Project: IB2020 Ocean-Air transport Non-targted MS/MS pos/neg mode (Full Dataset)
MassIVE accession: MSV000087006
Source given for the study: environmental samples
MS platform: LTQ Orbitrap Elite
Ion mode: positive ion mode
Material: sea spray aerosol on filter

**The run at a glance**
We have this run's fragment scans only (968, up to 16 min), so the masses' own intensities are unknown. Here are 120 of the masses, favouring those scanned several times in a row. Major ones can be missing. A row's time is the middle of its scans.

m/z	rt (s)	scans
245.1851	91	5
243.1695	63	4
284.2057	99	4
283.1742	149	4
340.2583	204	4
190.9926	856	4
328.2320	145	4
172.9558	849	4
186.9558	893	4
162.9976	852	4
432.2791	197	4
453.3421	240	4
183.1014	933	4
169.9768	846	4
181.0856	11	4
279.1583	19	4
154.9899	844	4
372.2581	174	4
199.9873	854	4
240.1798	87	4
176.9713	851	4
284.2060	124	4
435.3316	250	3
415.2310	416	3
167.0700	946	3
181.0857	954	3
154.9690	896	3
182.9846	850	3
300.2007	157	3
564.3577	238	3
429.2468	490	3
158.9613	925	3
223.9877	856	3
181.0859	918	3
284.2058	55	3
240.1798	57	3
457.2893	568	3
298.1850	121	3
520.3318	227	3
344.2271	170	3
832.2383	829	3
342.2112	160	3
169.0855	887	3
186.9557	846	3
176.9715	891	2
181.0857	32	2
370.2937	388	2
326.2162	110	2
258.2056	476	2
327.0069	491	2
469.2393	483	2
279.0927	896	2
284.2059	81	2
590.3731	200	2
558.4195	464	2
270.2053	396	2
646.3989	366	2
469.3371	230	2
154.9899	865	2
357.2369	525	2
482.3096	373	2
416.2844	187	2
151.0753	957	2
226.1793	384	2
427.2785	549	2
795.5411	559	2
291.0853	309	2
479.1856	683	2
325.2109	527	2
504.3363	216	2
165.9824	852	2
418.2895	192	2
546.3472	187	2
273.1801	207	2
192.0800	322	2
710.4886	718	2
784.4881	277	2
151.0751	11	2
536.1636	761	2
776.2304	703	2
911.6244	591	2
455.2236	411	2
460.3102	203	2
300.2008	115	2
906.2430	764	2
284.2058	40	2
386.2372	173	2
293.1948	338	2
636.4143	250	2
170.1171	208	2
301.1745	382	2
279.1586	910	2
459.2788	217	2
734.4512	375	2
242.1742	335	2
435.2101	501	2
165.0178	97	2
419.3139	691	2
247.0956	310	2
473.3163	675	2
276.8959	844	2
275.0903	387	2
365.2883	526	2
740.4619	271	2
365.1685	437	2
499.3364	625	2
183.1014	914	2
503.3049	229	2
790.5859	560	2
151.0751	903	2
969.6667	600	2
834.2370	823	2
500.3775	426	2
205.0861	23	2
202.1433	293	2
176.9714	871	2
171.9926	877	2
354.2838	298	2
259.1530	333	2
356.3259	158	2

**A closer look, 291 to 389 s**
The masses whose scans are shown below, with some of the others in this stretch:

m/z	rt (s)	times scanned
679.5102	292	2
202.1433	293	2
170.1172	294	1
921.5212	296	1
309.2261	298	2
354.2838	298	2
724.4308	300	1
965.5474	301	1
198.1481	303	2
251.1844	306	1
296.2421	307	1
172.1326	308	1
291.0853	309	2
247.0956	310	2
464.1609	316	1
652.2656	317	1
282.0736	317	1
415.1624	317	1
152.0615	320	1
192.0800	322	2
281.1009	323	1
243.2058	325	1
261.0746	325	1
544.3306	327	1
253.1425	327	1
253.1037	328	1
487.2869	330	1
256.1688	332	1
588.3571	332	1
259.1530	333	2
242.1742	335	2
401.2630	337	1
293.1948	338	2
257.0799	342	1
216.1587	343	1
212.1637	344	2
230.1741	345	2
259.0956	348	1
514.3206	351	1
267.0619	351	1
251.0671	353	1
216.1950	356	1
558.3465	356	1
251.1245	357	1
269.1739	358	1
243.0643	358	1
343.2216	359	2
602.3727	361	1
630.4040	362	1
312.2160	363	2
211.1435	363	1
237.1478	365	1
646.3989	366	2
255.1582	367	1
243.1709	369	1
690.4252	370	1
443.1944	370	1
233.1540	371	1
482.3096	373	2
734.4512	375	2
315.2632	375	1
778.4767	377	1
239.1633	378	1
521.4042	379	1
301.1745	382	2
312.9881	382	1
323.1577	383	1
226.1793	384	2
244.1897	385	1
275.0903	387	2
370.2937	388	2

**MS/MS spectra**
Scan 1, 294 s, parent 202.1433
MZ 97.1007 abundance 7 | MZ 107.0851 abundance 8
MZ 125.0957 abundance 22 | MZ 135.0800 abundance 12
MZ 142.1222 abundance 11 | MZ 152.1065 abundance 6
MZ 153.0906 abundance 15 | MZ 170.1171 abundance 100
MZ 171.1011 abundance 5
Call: Likely formula C10H19NO3 ([M+H]+, ion C10H20NO3+). Likely class: Fatty Acyls.
Structure candidates for C10H19NO3 [M+H]+, most likely first: methyl 9-amino-9-oxononanoate, COC(=O)CCCCCCCC(N)=O, p=0.42 | 10-amino-10-oxodecanoic acid, NC(=O)CCCCCCCCC(=O)O, p=0.03 | 8-amino-3,6-dimethyl-8-oxooctanoic acid, CC(CCC(C)CC(=O)O)CC(N)=O, p=0.03 | not listed, p=0.52
Peaks: 97.1007 C7H13+ | 107.0851 C8H11+ | 125.0957 C8H13O+ | 135.0800 C9H11O+ | 142.1222 C8H16NO+ | 152.1065 C9H14NO+ | 153.0906 C9H13O2+ | 170.1171 C9H16NO2+ | 171.1011 C9H15O3+

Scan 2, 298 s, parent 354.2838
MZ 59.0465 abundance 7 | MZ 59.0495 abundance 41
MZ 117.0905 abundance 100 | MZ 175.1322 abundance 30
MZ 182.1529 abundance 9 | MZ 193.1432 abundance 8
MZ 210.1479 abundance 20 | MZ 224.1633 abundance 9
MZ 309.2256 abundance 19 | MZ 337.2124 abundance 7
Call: Likely formula C17H36O6 ([M+NH4]+, ion C17H40NO6+).
Structure candidates for C17H36O6 [M+NH4]+, most likely first: CCOCC(C)OCC(C)OCC(C)OCC(C)OCC(C)O, p=0.18 | CCOC(C)COC(C)COC(C)COC(C)COC(C)CO, p=0.13 | not listed, p=0.69
Peaks: 59.0495 C3H7O+ | 117.0905 C6H13O2+ | 175.1322 C9H19O3+ | 182.1529 C11H20NO+ | 193.1432 C9H21O4+ | 309.2256 C15H33O6+

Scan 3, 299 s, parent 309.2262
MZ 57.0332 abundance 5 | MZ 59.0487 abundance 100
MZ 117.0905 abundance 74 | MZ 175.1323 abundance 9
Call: Ion formula C15H33O6+; adduct and structure open. May be an in-source fragment.
Peaks: 57.0332 C3H5O+ | 59.0487 C3H7O+ | 117.0905 C6H13O2+ | 175.1323 C9H19O3+

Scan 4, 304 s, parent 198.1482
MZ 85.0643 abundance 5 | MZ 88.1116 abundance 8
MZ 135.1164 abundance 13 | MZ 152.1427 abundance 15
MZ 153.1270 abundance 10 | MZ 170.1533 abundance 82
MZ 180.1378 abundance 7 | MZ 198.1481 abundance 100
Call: Ion formula C11H20NO2+; adduct and structure open.
Peaks: 85.0643 C5H9O+ | 88.1116 C5H14N+ | 135.1164 C10H15+ | 152.1427 C10H18N+ | 153.1270 C10H17O+ | 170.1533 C10H20NO+ | 180.1378 C11H18NO+ | 198.1481 C11H20NO2+ (precursor)

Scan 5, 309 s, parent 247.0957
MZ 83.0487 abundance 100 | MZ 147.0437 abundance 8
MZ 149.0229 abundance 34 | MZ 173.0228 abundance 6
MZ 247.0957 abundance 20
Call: Likely formula C14H14O4 ([M+H]+, ion C14H15O4+).
Peaks: 83.0487 C5H7O+ | 147.0437 C9H7O2+ | 149.0229 C8H5O3+ | 247.0957 C14H15O4+ (precursor)

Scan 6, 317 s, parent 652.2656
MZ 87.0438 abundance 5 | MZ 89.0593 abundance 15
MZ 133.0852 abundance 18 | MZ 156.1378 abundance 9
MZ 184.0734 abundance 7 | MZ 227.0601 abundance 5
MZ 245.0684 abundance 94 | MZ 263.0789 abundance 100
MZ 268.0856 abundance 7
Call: Low-mass fragments fit 156.1378 C9H18NO+, 133.0852 C6H13O3+, 89.0593 C4H9O2+. Possible markers: 133.0852 (polyethylene glycol unit).

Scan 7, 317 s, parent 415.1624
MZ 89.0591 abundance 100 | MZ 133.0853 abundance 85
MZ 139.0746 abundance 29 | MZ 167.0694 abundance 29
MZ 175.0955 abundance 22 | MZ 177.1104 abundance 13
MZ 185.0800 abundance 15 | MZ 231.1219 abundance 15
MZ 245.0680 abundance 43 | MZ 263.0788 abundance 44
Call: Low-mass fragments fit 139.0746 C8H11O2+, 133.0853 C6H13O3+, 89.0591 C4H9O2+. Possible markers: 133.0853 (polyethylene glycol unit), 89.0591 (polyethylene glycol unit).

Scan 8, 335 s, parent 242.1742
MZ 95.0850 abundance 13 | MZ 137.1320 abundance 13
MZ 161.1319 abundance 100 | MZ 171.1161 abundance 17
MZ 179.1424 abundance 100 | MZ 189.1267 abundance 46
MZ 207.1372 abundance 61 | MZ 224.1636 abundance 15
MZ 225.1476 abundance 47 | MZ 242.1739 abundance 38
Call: Ion formula C13H24NO3+; adduct and structure open.
Peaks: 95.0850 C7H11+ | 137.1320 C10H17+ | 161.1319 C12H17+ | 171.1161 C13H15+ | 179.1424 C12H19O+ | 189.1267 C13H17O+ | 207.1372 C13H19O2+ | 224.1636 C13H22NO2+ | 225.1476 C13H21O3+ | 242.1739 C13H24NO3+ (precursor)

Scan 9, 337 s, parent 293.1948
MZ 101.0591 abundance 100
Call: Likely formula C14H28O6 ([M+H]+, ion C14H29O6+).
Structure candidates for C14H28O6 [M+H]+, most likely first: CCC(=O)OCCOCCOCCOCCOC(C)C (in silico), p=0.05 | CC(=O)OCC(C)OCC(C)OCC(C)OCC(C)O (in silico), p=0.04 | CC(=O)OC(C)COC(C)COC(C)COC(C)CO (in silico), p=0.03 | not listed, p=0.88
Peaks: 101.0591 C5H9O2+

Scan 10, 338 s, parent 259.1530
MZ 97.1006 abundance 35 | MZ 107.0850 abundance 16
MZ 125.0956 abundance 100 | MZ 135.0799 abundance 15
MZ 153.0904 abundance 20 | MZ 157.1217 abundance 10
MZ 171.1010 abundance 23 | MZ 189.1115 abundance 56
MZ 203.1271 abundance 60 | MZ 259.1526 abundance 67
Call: Ion formula C13H23O5+; adduct and structure open.
Peaks: 97.1006 C7H13+ | 107.0850 C8H11+ | 125.0956 C8H13O+ | 135.0799 C9H11O+ | 153.0904 C9H13O2+ | 157.1217 C9H17O2+ | 171.1010 C9H15O3+ | 189.1115 C9H17O4+ | 203.1271 C10H19O4+ | 259.1526 C13H23O5+ (precursor)

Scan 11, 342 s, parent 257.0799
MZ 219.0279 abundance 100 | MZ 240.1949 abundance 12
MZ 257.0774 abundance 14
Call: Best ion formula, uncertain: C15H13O4+. Much of the strong signal is not assigned to this ion.

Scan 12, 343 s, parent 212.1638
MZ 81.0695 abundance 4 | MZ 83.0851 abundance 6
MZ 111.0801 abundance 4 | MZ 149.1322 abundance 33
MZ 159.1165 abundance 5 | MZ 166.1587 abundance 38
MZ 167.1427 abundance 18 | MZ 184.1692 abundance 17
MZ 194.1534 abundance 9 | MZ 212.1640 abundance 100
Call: Ion formula C12H22NO2+; adduct and structure open.
Peaks: 81.0695 C6H9+ | 83.0851 C6H11+ | 111.0801 C7H11O+ | 149.1322 C11H17+ | 159.1165 C12H15+ | 166.1587 C11H20N+ | 167.1427 C11H19O+ | 184.1692 C11H22NO+ | 194.1534 C12H20NO+ | 212.1640 C12H22NO2+ (precursor)

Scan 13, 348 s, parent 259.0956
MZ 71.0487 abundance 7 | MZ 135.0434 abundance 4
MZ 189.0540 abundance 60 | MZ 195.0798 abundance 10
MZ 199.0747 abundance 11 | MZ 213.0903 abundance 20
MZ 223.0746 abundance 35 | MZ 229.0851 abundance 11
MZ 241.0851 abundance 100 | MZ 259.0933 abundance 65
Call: Tentative: 3-Hydroxy-beta-lapachone (C15H14O4, [M+H]+), CC1(C)OC2=C(CC1O)C(=O)C(=O)c1ccccc12, or a close isomer.
Peaks: 189.0540 C11H9O3+ | 195.0798 C14H11O+ | 199.0747 C13H11O2+ | 213.0903 C14H13O2+ | 223.0746 C15H11O2+ | 241.0851 C15H13O3+ | 259.0933 C15H15O4+ (precursor)

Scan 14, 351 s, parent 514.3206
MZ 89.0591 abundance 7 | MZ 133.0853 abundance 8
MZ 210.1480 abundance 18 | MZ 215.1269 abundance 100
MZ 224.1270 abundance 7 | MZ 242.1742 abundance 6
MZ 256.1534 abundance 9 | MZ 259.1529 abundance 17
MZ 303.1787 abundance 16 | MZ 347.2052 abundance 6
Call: Likely formula C23H44O11 ([M+NH4]+, ion C23H48NO11+).
Structure candidates for C23H44O11 [M+NH4]+, most likely first: O=C(O)CCCCCCCC(=O)OCCOCCOCCOCCOCCOCCOCCO (in silico), p=0.15 | O=C(CCCCCCCC(=O)OCCOCCOCCOCCO)OCCOCCOCCO (in silico), p=0.07 | not listed, p=0.78
Peaks: 89.0591 C4H9O2+ | 133.0853 C6H13O3+ | 210.1480 C12H20NO2+ | 215.1269 C11H19O4+ | 224.1270 C12H18NO3+ | 242.1742 C13H24NO3+ | 256.1534 C13H22NO4+ | 259.1529 C13H23O5+

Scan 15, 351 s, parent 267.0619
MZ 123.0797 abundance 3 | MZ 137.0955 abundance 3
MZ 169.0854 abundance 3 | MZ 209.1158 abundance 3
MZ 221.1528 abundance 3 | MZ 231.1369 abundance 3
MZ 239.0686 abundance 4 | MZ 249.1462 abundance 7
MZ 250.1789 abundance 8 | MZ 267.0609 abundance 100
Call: Best ion formula, uncertain: C14H12NaO4+. Another ion of the same compound would help confirm this.

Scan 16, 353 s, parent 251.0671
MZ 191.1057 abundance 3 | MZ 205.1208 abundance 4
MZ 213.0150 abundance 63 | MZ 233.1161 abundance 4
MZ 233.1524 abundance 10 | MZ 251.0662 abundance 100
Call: Best ion formula, uncertain: C14H12NaO3+. Another ion of the same compound would help confirm this.

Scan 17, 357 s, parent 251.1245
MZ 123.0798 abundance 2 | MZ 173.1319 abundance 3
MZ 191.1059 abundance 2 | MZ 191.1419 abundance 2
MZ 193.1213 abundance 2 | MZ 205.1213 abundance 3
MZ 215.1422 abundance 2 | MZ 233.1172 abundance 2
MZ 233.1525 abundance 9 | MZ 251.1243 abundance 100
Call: Likely formula C12H20O4 ([M+Na]+, ion C12H20NaO4+).

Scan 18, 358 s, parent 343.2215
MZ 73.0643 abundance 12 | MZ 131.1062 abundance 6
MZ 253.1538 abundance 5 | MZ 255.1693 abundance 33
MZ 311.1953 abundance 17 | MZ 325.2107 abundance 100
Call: Likely formula C17H30N2O5 ([M+H]+, ion C17H31N2O5+).
Structure candidates for C17H30N2O5 [M+H]+, most likely first: CCCCC12CN3CC(C)(CN(C1)C3C(O)C(O)C(O)CO)C2=O, p=0.21 | not listed, p=0.79
Peaks: 73.0643 C4H9O+ | 131.1062 C7H15O2+ | 253.1538 C13H21N2O3+ | 255.1693 C13H23N2O3+ | 311.1953 C16H27N2O4+ | 325.2107 C17H29N2O4+

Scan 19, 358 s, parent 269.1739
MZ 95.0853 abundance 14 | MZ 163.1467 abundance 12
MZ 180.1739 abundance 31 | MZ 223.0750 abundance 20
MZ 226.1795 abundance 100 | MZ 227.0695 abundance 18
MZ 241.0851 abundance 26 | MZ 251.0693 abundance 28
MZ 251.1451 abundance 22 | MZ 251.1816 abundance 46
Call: Ion formula C15H25O4+; adduct and structure open. This scan alone may not settle the call.

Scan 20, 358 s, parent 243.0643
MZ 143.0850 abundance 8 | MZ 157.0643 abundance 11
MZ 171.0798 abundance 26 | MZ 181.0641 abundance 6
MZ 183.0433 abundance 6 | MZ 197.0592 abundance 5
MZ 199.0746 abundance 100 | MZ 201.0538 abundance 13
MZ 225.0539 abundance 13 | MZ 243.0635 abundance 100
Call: Ion formula C14H11O4+; adduct and structure open.
Peaks: 143.0850 C11H11+ | 157.0643 C11H9O+ | 171.0798 C12H11O+ | 181.0641 C13H9O+ | 183.0433 C12H7O2+ | 197.0592 C13H9O2+ | 199.0746 C13H11O2+ | 201.0538 C12H9O3+ | 225.0539 C14H9O3+ | 243.0635 C14H11O4+ (precursor)

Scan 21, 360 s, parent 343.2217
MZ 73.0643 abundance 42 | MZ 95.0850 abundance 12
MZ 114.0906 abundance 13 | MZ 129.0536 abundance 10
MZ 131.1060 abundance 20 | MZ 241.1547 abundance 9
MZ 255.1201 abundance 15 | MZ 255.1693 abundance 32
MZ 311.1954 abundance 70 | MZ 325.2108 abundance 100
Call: Best ion formula, uncertain: C17H31N2O5+.
Peaks: 73.0643 C4H9O+ | 95.0850 C7H11+ | 114.0906 C6H12NO+ | 129.0536 C6H9O3+ | 131.1060 C7H15O2+ | 255.1693 C13H23N2O3+ | 311.1954 C16H27N2O4+ | 325.2108 C17H29N2O4+

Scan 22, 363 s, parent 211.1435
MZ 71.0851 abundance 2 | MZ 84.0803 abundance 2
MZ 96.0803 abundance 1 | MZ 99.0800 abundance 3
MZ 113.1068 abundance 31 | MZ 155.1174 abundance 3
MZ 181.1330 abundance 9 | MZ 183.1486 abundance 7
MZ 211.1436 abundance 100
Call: Likely formula C11H18N2O2 ([M+H]+, ion C11H19N2O2+).
Structure candidates for C11H18N2O2 [M+H]+, most likely first: Cyclo(proline-leucine), CC(C)CC1NC(=O)C2CCCN2C1=O, p=0.10 | CCC12CN3CN(C1)CC(CO)(C3)C2=O (in silico), p=0.04 | not listed, p=0.86
Peaks: 71.0851 C5H11+ | 84.0803 C5H10N+ | 96.0803 C6H10N+ | 99.0800 C6H11O+ | 113.1068 C6H13N2+ | 155.1174 C8H15N2O+ | 181.1330 C10H17N2O+ | 183.1486 C10H19N2O+ | 211.1436 C11H19N2O2+ (precursor)

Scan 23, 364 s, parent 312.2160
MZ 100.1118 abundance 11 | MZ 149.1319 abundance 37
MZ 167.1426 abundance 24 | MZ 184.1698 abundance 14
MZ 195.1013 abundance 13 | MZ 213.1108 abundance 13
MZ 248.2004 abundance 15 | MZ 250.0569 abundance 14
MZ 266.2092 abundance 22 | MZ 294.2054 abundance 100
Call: Ion formula C17H30NO4+; adduct and structure open.
Peaks: 100.1118 C6H14N+ | 149.1319 C11H17+ | 167.1426 C11H19O+ | 195.1013 C11H15O3+ | 213.1108 C11H17O4+ | 248.2004 C16H26NO+ | 294.2054 C17H28NO3+

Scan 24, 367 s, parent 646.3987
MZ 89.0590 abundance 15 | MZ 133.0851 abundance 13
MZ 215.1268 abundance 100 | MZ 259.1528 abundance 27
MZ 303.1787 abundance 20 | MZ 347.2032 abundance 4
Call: Likely formula C29H56O14 ([M+NH4]+, ion C29H60NO14+).
Structure candidates for C29H56O14 [M+NH4]+, most likely first: O=C(O)CCCCCCCC(=O)OCCOCCOCCOCCOCCOCCOCCOCCOCCOCCO (in silico), p=0.16 | not listed, p=0.84
Peaks: 89.0590 C4H9O2+ | 133.0851 C6H13O3+ | 215.1268 C11H19O4+ | 259.1528 C13H23O5+ | 303.1787 C15H27O6+

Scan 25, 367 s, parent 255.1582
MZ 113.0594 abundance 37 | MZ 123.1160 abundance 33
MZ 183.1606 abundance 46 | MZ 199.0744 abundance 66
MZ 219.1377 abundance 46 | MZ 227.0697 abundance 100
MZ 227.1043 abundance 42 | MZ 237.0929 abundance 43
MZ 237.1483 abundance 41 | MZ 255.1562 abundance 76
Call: Best ion formula, uncertain: C14H23O4+.

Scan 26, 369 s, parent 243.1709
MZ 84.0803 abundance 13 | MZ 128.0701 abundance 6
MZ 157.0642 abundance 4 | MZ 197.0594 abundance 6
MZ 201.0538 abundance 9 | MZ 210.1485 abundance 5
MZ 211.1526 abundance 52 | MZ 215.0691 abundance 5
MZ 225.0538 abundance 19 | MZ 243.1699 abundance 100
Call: Low-mass fragments fit 128.0701 C6H10NO2+, 84.0803 C5H10N+. Possible markers: 84.0803 (lysine or pipecolate immonium).

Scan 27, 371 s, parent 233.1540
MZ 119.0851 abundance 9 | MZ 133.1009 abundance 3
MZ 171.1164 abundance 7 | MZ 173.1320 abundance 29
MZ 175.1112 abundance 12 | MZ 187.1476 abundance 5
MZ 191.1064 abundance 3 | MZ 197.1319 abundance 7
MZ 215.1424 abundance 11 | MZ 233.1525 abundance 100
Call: Precursor loses H2O to 215.1424, 2 H2O to 197.1319, CH2O2 to 187.1476, C2H4O2 to 173.1320. Low-mass fragments fit 173.1320 C13H17+, 171.1164 C13H15+, 133.1009 C10H13+, 119.0851 C9H11+.

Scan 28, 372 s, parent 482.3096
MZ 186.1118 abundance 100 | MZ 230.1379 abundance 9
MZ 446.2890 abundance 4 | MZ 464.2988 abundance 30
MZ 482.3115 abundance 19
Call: Ion formula C26H44NO7+; adduct and structure open.
Peaks: 186.1118 C9H16NO3+ | 230.1379 C11H20NO4+ | 446.2890 C26H40NO5+ | 464.2988 C26H42NO6+ | 482.3115 C26H44NO7+ (precursor)

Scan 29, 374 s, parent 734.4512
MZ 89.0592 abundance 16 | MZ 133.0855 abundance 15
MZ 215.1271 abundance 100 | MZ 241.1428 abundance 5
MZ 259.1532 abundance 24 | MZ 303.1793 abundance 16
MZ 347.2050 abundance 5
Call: Likely formula C33H64O16 ([M+NH4]+, ion C33H68NO16+).
Peaks: 89.0592 C4H9O2+ | 133.0855 C6H13O3+ | 215.1271 C11H19O4+ | 241.1428 C13H21O4+ | 259.1532 C13H23O5+ | 303.1793 C15H27O6+ | 347.2050 C17H31O7+

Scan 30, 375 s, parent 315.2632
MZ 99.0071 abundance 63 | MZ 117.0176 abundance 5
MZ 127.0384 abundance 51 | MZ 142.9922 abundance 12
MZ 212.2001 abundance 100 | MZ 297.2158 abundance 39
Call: Best ion formula, uncertain: C17H35N2O3+. This scan alone may not settle the call.
Peaks: 99.0071 C4H3O3+ | 127.0384 C6H7O3+ | 212.2001 C13H26NO+

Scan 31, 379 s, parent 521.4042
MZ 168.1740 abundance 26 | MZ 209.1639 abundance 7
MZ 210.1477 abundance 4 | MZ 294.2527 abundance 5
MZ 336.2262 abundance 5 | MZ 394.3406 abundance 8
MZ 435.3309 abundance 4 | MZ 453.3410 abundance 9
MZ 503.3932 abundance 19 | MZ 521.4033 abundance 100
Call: Likely formula C29H52N4O4 ([M+H]+, ion C29H53N4O4+).
Peaks: 168.1740 C11H22N+ | 209.1639 C12H21N2O+ | 210.1477 C12H20NO2+ | 294.2527 C17H32N3O+ | 336.2262 C18H30N3O3+ | 394.3406 C23H44N3O2+ | 435.3309 C24H43N4O3+ | 453.3410 C24H45N4O4+ | 503.3932 C29H51N4O3+ | 521.4033 C29H53N4O4+ (precursor)

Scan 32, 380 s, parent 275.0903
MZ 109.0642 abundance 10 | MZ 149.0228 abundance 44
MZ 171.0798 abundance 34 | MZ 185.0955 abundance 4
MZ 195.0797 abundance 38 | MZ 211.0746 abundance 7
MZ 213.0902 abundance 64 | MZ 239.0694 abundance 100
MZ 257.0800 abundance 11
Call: Likely formula C15H14O5 ([M+H]+, ion C15H15O5+).
Peaks: 109.0642 C7H9O+ | 149.0228 C8H5O3+ | 171.0798 C12H11O+ | 185.0955 C13H13O+ | 195.0797 C14H11O+ | 211.0746 C14H11O2+ | 213.0902 C14H13O2+ | 239.0694 C15H11O3+ | 257.0800 C15H13O4+

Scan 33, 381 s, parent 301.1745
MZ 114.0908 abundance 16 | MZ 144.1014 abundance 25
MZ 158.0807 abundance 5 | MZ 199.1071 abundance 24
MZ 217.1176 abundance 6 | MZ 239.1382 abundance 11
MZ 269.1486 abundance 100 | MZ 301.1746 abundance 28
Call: Ion formula C14H25N2O5+; adduct and structure open.
Peaks: 114.0908 C6H12NO+ | 144.1014 C7H14NO2+ | 158.0807 C7H12NO3+ | 199.1071 C9H15N2O3+ | 217.1176 C9H17N2O4+ | 239.1382 C12H19N2O3+ | 269.1486 C13H21N2O4+ | 301.1746 C14H25N2O5+ (precursor)

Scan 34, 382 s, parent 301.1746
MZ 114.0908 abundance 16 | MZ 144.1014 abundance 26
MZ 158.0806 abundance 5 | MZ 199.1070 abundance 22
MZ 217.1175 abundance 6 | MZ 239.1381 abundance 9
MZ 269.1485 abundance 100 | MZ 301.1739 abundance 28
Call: Ion formula C14H25N2O5+; adduct and structure open.
Peaks: 114.0908 C6H12NO+ | 144.1014 C7H14NO2+ | 158.0806 C7H12NO3+ | 199.1070 C9H15N2O3+ | 217.1175 C9H17N2O4+ | 239.1381 C12H19N2O3+ | 269.1485 C13H21N2O4+ | 301.1739 C14H25N2O5+ (precursor)

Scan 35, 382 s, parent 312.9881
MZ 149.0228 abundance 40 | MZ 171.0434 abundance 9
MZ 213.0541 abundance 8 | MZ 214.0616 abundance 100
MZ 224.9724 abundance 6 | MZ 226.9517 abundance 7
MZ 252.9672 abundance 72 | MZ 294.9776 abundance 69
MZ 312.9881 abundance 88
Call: Precursor loses H2O to 294.9776, C2H4O2 to 252.9672.

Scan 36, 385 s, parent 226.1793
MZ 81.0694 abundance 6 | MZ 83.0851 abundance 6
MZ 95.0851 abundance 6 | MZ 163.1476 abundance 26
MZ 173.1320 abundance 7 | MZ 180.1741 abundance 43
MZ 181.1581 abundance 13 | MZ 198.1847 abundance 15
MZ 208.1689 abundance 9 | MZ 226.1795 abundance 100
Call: Ion formula C13H24NO2+; adduct and structure open.
Peaks: 81.0694 C6H9+ | 83.0851 C6H11+ | 95.0851 C7H11+ | 163.1476 C12H19+ | 173.1320 C13H17+ | 180.1741 C12H22N+ | 181.1581 C12H21O+ | 198.1847 C12H24NO+ | 208.1689 C13H22NO+ | 226.1795 C13H24NO2+ (precursor)

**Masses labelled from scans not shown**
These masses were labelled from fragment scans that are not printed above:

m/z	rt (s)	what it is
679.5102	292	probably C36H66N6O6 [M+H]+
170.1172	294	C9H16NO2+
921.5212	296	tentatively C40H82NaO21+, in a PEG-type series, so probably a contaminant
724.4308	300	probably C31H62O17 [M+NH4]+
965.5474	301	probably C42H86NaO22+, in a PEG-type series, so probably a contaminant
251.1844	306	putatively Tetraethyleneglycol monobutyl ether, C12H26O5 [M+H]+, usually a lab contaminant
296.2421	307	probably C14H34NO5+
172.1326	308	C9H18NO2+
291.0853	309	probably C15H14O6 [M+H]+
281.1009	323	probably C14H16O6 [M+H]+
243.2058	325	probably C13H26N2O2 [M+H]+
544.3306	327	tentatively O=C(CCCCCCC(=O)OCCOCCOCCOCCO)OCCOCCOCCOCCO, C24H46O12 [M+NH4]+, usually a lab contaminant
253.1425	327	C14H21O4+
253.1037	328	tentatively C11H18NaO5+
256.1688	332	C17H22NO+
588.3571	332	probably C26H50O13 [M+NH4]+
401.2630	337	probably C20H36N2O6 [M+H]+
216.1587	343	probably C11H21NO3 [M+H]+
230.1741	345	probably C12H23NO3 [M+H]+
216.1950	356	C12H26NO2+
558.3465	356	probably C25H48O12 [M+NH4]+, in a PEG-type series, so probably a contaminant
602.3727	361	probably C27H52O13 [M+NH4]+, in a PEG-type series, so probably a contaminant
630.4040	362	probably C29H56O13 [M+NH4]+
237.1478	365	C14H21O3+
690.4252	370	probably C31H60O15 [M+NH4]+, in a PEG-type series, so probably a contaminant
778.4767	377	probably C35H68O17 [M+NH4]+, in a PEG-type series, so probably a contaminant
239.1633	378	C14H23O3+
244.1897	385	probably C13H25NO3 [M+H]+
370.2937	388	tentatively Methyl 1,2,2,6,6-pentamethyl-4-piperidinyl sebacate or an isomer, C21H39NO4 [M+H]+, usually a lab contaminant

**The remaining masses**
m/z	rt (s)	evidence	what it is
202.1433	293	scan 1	probably C10H19NO3 [M+H]+
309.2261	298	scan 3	C15H33O6+
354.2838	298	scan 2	probably C17H36O6 [M+NH4]+
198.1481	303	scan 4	C11H20NO2+
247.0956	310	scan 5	probably C14H14O4 [M+H]+
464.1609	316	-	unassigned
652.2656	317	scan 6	unassigned
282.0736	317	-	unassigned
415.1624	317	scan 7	unassigned
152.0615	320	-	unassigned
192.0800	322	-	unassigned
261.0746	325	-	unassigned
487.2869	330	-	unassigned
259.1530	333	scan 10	C13H23O5+
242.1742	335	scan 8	C13H24NO3+
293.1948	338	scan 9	probably C14H28O6 [M+H]+
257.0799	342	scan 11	tentatively C15H13O4+ (the spectrum may be mixed)
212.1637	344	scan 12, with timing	probably [M+H-H2O]+ of the molecule that gives 230.1741 (C12H23NO3)
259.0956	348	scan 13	tentatively 3-Hydroxy-beta-lapachone or an isomer, C15H14O4 [M+H]+
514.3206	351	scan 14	probably C23H44O11 [M+NH4]+, in a PEG-type series, so probably a contaminant
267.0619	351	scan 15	tentatively C14H12NaO4+
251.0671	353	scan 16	tentatively C14H12NaO3+
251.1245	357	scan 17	probably C12H20O4 [M+Na]+
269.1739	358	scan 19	probably C15H25O4+
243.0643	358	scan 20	C14H11O4+
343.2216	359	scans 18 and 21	probably C17H30N2O5 [M+H]+
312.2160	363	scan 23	C17H30NO4+
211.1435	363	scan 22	probably C11H18N2O2 [M+H]+
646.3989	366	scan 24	probably C29H56O14 [M+NH4]+, in a PEG-type series, so probably a contaminant
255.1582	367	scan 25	tentatively C14H23O4+
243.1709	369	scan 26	unassigned
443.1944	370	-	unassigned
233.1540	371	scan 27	unassigned
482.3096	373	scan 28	C26H44NO7+
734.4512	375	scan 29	probably C33H64O16 [M+NH4]+, in a PEG-type series, so probably a contaminant
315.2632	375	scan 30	tentatively C17H35N2O3+
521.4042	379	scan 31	probably C29H52N4O4 [M+H]+
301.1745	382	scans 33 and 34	C14H25N2O5+
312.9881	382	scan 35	unassigned
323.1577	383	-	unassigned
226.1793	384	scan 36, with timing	probably [M+H-H2O]+ of the molecule that gives 244.1897 (C13H25NO3)
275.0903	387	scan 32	probably C15H14O5 [M+H]+

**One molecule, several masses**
- At 345 s, 2 masses probably come from one molecule, C12H23NO3: 230.1741 [M+H]+ and 212.1637 [M+H-H2O]+.
- At 385 s, 2 masses probably come from one molecule, C13H25NO3: 244.1897 [M+H]+ and 226.1793 [M+H-H2O]+.